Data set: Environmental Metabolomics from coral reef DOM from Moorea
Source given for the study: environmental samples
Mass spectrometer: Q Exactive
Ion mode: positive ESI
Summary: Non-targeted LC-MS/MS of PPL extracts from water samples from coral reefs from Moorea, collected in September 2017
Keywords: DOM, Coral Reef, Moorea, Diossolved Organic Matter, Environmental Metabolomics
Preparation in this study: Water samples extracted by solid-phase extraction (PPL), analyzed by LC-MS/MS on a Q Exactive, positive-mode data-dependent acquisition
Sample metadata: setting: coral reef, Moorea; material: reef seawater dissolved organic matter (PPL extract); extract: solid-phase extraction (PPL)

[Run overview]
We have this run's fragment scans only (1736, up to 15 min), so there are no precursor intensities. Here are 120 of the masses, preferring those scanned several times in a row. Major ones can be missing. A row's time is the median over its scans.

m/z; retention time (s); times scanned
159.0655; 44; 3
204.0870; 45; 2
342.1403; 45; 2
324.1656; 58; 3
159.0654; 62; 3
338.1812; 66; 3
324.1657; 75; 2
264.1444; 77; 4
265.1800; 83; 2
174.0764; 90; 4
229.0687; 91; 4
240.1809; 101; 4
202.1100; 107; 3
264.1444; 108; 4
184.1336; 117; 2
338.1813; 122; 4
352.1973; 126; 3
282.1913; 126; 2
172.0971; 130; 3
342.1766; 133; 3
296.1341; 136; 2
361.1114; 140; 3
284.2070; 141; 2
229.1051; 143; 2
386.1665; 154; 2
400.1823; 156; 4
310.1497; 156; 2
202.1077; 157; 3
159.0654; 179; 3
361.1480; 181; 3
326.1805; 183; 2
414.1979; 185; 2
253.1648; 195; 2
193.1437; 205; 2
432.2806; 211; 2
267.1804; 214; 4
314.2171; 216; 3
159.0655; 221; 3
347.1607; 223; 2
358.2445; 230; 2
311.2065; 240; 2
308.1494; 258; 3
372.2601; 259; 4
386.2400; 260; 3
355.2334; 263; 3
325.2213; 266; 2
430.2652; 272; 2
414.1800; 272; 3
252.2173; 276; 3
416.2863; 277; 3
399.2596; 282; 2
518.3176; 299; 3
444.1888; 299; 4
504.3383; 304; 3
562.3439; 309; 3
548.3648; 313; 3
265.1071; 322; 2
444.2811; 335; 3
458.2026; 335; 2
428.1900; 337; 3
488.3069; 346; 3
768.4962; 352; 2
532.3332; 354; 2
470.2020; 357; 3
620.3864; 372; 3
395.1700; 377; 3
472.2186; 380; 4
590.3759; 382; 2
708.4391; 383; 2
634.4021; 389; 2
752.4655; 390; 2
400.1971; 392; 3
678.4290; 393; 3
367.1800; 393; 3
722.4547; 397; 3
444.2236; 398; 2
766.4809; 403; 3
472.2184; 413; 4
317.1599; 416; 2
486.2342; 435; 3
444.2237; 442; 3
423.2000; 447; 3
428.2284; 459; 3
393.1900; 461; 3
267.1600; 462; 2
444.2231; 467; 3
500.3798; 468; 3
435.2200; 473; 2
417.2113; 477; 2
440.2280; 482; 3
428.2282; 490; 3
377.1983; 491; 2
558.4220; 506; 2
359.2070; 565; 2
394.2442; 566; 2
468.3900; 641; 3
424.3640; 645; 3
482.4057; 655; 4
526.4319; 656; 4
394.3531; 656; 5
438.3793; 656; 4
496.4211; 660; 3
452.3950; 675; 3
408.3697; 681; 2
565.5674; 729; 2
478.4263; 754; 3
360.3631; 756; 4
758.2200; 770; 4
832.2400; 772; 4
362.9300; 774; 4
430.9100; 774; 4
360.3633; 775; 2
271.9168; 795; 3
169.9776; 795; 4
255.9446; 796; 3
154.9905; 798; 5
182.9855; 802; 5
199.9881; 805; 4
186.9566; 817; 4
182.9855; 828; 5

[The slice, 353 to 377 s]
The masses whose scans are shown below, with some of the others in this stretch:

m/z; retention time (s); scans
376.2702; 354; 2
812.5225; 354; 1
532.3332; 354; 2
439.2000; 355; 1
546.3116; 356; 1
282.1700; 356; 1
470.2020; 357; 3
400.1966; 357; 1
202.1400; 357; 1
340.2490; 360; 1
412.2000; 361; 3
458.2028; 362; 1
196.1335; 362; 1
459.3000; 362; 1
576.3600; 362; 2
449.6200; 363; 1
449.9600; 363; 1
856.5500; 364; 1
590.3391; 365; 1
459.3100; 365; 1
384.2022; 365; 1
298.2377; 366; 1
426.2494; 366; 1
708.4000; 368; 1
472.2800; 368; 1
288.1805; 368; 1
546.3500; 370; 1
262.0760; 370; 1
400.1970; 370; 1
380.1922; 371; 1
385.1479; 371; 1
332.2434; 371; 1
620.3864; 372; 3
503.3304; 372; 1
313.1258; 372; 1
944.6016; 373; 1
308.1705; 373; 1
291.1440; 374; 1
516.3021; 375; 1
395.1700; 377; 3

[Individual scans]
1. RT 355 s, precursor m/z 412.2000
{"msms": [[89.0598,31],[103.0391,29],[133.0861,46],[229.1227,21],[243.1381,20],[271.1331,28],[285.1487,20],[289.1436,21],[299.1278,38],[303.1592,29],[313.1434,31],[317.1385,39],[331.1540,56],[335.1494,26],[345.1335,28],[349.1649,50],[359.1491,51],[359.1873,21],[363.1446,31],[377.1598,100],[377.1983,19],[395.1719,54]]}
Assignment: Low-mass fragments fit 133.0861 C6H13O3+, 103.0391 C4H7O3+, 89.0598 C4H9O2+.

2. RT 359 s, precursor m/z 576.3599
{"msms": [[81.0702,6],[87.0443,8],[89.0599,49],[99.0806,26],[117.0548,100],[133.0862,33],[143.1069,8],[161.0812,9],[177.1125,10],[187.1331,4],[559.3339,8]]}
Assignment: Likely formula C25H50O13 ([M+NH4]+, ion C25H54NO13+). (p = 0.99)

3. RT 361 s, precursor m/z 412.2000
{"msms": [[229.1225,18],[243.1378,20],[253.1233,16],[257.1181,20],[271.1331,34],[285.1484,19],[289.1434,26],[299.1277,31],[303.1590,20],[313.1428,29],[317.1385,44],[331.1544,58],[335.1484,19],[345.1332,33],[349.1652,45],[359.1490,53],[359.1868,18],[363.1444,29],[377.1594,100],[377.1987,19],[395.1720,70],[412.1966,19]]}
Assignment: Unknown.

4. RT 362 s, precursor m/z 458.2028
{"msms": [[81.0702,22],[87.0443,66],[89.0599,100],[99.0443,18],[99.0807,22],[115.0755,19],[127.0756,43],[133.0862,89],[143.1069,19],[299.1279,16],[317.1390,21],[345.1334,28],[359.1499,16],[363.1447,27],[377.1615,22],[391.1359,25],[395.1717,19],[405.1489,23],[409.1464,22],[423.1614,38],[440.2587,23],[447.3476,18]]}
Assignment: Likely formula C21H28O10 ([M+NH4]+, ion C21H32NO10+). (p = 0.97)

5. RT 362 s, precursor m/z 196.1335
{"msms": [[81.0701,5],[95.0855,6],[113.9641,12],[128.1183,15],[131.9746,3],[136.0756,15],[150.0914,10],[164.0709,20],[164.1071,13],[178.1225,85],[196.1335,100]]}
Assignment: Fragment formulas: 178.1225 C11H16NO+, 136.0756 C8H10NO+. Ion formula C11H18NO2+; adduct and structure open. (p = 1.00)

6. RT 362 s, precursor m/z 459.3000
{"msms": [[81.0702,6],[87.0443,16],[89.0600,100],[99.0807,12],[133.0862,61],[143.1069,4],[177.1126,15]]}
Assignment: Low-mass fragments fit 133.0862 C6H13O3+, 99.0807 C6H11O+, 89.0600 C4H9O2+, 87.0443 C4H7O2+, 81.0702 C6H9+.

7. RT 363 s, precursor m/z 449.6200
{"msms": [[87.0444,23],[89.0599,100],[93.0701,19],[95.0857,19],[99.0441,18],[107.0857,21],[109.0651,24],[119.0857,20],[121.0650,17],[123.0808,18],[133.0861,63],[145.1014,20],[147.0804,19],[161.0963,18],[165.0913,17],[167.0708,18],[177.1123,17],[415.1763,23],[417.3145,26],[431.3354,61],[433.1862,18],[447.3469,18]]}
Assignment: Low-mass fragments fit 133.0861 C6H13O3+, 109.0651 C7H9O+, 107.0857 C8H11+, 89.0599 C4H9O2+, 87.0444 C4H7O2+.

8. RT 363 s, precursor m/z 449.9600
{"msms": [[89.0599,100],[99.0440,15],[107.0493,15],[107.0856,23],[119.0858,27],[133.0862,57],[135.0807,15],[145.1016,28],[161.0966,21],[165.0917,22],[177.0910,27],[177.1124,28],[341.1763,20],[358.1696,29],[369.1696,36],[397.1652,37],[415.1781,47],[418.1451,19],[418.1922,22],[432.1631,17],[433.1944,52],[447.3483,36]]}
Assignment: Low-mass fragments fit 145.1016 C11H13+, 133.0862 C6H13O3+, 119.0858 C9H11+, 107.0856 C8H11+, 89.0599 C4H9O2+.

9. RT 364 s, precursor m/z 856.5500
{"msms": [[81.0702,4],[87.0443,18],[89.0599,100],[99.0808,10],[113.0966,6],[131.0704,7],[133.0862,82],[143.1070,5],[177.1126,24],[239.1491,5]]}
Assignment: Tentative composition C38H82NO19+. (p = 0.66).
Possible structures for C38H78O19 [M+NH4]+ (probability): CCC(CO)(COCCOCCOCCOCCOCCOCCOCCOCCO)COCCOCCOCCOCCOCCOCCOCCOCCO (in silico): 0.08; OCCOCCOCCOCCOCCOCCOCCOCCOCCCCOCCOCCOCCOCCOCCOCCOCCOCCOCCO: 0.04; something else: 0.88

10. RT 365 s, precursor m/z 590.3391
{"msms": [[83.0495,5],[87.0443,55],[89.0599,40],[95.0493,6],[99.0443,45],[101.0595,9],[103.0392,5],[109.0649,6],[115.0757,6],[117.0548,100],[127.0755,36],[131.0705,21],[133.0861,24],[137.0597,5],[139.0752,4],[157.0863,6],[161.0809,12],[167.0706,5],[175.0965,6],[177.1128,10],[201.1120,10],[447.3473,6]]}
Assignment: Likely formula C25H48O14 ([M+NH4]+, ion C25H52NO14+). (p = 0.91).
Possible structures for C25H48O14 [M+NH4]+ (probability): COC(=O)CCOCCOCCOCCOCCOCCOCCOCCOCCOCCOCCC(=O)O: 0.25; CC(=O)OCCOCCOCCOCCOCCOCCOCCOCCOCCOCCOCCC(=O)O: 0.05; COC(=O)CCOCCOCCOCCOCCOCCOCCOCCOCCOCCOCC(=O)OC: 0.03; something else: 0.67

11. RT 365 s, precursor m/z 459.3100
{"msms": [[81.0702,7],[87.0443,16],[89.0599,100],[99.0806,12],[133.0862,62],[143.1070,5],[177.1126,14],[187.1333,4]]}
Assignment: Low-mass fragments fit 133.0862 C6H13O3+, 99.0806 C6H11O+, 89.0599 C4H9O2+, 87.0443 C4H7O2+, 81.0702 C6H9+.

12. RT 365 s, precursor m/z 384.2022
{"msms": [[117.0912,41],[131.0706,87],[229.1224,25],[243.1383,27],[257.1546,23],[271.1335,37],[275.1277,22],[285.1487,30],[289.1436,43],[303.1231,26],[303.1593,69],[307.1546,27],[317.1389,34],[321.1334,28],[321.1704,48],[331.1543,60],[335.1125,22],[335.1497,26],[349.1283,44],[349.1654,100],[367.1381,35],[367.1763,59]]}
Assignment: Likely formula C19H26O7 ([M+NH4]+, ion C19H30NO7+). (p = 0.96)

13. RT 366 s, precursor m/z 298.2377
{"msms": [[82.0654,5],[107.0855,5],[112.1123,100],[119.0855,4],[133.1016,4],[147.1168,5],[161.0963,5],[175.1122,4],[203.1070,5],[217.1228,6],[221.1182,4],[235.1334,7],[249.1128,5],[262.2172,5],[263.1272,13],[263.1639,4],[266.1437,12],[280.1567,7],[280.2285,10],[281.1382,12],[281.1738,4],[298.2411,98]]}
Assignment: Ranked ion formulas (unconfirmed): C17H32NO3+ 0.78. Top candidate: [M+H]+ of C17H31NO3. Low-mass fragments fit 112.1123 C7H14N+, 107.0855 C8H11+, 82.0654 C5H8N+.

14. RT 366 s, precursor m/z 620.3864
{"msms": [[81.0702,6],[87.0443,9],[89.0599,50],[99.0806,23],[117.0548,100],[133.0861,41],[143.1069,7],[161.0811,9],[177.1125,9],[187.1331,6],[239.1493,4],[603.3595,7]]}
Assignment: Peaks explained: 133.0861 C6H13O3+, 117.0548 C5H9O3+, 99.0806 C6H11O+, 89.0599 C4H9O2+. Likely formula C27H54O14 ([M+NH4]+, ion C27H58NO14+). (p = 0.99)

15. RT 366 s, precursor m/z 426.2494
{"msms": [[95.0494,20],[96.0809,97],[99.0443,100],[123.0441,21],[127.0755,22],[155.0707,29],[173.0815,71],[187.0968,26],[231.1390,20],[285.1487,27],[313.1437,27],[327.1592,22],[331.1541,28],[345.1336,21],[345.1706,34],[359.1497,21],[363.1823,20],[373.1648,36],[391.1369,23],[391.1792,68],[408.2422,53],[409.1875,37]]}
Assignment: Tentative composition C22H36NO7+. A better scan would help confirm this. (p = 0.74)

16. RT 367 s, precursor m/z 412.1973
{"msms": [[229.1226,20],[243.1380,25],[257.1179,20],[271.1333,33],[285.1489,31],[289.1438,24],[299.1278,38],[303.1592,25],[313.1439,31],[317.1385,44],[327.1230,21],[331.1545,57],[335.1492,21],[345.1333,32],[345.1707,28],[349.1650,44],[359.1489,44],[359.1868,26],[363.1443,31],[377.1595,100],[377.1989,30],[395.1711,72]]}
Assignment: Assigned ions: 395.1711 C20H27O8+, 377.1595 C20H25O7+. Likely formula C20H26O8 ([M+NH4]+, ion C20H30NO8+). (p = 0.95)

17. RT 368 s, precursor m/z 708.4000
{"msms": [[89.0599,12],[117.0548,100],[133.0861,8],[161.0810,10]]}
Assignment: [M+NH4]+ of C30H58O17; a weak lead is COC(=O)COCCOCCOCCOCCOCCOCCOCCOCCOCCOCCOCCOCCOCC(=O)OC or something close to it. (p = 0.52).
Possible structures for C30H58O17 [M+NH4]+ (probability): COC(=O)COCCOCCOCCOCCOCCOCCOCCOCCOCCOCCOCCOCCOCC(=O)OC: 0.41; O=C(O)CCOCCOCCOCCOCCOCCOCCOCCOCCOCCOCCOCCOCCOCCC(=O)O: 0.30; something else: 0.29

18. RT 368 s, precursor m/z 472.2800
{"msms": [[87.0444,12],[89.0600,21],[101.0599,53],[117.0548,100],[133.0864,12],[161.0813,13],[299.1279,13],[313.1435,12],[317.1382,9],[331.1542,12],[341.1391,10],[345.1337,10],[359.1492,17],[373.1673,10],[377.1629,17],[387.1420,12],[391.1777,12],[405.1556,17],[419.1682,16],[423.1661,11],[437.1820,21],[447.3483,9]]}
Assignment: Low-mass fragments fit 133.0864 C6H13O3+, 117.0548 C5H9O3+, 101.0599 C5H9O2+, 89.0600 C4H9O2+, 87.0444 C4H7O2+.

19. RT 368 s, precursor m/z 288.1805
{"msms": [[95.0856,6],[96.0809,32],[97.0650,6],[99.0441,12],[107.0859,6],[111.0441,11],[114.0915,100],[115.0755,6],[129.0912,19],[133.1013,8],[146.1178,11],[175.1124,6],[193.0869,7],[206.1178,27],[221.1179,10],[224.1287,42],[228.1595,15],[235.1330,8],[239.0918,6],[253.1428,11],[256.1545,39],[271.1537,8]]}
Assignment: Ion formula C14H26NO5+; adduct and structure open. (p = 1.00)

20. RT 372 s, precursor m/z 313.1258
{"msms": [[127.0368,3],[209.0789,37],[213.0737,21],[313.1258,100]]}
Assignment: Likely formula C13H22O7 ([M+Na]+, ion C13H22NaO7+). (p = 0.90).
Possible structures for C13H22O7 [M+Na]+ (probability): COC(=O)CC(C)OC(=O)CC(C)OC(=O)CC(C)O: 0.11; something else: 0.89

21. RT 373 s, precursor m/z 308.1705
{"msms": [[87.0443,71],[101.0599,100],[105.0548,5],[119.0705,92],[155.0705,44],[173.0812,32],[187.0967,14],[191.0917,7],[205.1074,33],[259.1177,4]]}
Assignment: Appears at about the same time as scan 20, and the two masses fit one molecule, C13H22O7, as [M+Na]+ there and [M+NH4]+ here. Assigned product ions: 119.0705 C5H11O3+, 101.0599 C5H9O2+, 87.0443 C4H7O2+. Tentatively COC(=O)CC(C)OC(=O)CC(C)OC(=O)CC(C)O (C13H22O7, [M+NH4]+). (p = 0.51).
Possible structures for C13H22O7 [M+NH4]+ (probability): COC(=O)CC(C)OC(=O)CC(C)OC(=O)CC(C)O: 0.51; something else: 0.49

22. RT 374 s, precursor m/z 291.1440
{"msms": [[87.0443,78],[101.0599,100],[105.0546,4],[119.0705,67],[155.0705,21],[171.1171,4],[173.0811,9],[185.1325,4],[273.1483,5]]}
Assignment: Appears at about the same time as scan 21, and together they fit one molecule, C13H22O7, as [M+NH4]+ there and [M+H]+ here. The ion is then C13H23O7+.

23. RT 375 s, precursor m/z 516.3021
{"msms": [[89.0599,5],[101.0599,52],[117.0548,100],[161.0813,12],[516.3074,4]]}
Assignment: Likely formula C22H42O12 ([M+NH4]+, ion C22H46NO12+). (p = 0.97). Class: Carboxylic acids and derivatives.
Possible structures for C22H42O12 [M+NH4]+ (probability): CCOC(=O)CCOCCOCCOCCOCCOCCOCCOCCOCC(=O)OC: 0.06; COC(=O)COCCOCCOCCOCCOCCOCCOCCOCCOCC(C)=O (in silico): 0.05; COC(=O)CCCOCCOCCOCCOCCOCCOCCOCCOCC(=O)OC (in silico): 0.03; something else: 0.86

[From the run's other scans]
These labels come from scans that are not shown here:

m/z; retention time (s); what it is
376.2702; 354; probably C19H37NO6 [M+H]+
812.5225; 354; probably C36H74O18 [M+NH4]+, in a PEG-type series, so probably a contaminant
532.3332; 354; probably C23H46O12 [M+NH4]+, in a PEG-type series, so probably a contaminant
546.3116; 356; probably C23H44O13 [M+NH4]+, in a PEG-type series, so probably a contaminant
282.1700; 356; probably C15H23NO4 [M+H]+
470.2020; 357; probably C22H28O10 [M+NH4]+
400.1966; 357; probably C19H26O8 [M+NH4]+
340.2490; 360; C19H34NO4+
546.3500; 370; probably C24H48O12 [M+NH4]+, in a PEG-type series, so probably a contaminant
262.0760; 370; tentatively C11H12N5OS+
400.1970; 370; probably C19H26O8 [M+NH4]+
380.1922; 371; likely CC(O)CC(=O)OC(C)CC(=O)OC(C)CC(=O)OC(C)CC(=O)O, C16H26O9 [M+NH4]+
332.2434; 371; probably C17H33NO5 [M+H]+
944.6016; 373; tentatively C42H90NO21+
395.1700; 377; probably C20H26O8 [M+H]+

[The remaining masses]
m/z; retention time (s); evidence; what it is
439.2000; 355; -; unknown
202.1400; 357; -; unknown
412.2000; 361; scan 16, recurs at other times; probably C20H26O8 [M+NH4]+ (perhaps background, or a peak's tail)
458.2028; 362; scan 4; probably C21H28O10 [M+NH4]+
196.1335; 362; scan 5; C11H18NO2+
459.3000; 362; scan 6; unknown
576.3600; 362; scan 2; probably C25H50O13 [M+NH4]+, in a PEG-type series, so probably a contaminant
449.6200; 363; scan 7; unknown
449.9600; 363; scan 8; unknown
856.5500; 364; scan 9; tentatively C38H82NO19+, in a PEG-type series, so probably a contaminant
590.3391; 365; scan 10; probably C25H48O14 [M+NH4]+, in a PEG-type series, so probably a contaminant
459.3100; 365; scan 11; unknown
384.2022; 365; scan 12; probably C19H26O7 [M+NH4]+
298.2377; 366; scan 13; unknown
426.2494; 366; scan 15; tentatively C22H36NO7+
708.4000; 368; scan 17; tentatively COC(=O)COCCOCCOCCOCCOCCOCCOCCOCCOCCOCCOCCOCCOCC(=O)OC or an isomer, C30H58O17 [M+NH4]+, usually a lab contaminant
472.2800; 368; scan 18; unknown
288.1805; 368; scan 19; C14H26NO5+
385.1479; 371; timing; probably [M+Na]+ of the molecule that gives 380.1922 (C16H26O9)
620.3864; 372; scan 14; probably C27H54O14 [M+NH4]+, in a PEG-type series, so probably a contaminant
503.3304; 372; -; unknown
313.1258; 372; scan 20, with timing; probably [M+Na]+ of the molecule that gives 308.1705 (tentatively COC(=O)CC(C)OC(=O)CC(C)OC(=O)CC(C)O)
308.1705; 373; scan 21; tentatively COC(=O)CC(C)OC(=O)CC(C)OC(=O)CC(C)O, C13H22O7 [M+NH4]+
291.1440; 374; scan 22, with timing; probably [M+H]+ of the molecule that gives 308.1705 (tentatively COC(=O)CC(C)OC(=O)CC(C)OC(=O)CC(C)O)
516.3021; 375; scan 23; probably C22H42O12 [M+NH4]+

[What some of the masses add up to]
- At 371 s, 2 masses probably come from one molecule, likely CC(O)CC(=O)OC(C)CC(=O)OC(C)CC(=O)OC(C)CC(=O)O (C16H26O9): 380.1922 [M+NH4]+ and 385.1479 [M+Na]+.
- At 373 s, 3 masses probably come from one molecule, tentatively COC(=O)CC(C)OC(=O)CC(C)OC(=O)CC(C)O (C13H22O7): 308.1705 [M+NH4]+, 291.1440 [M+H]+ and 313.1258 [M+Na]+.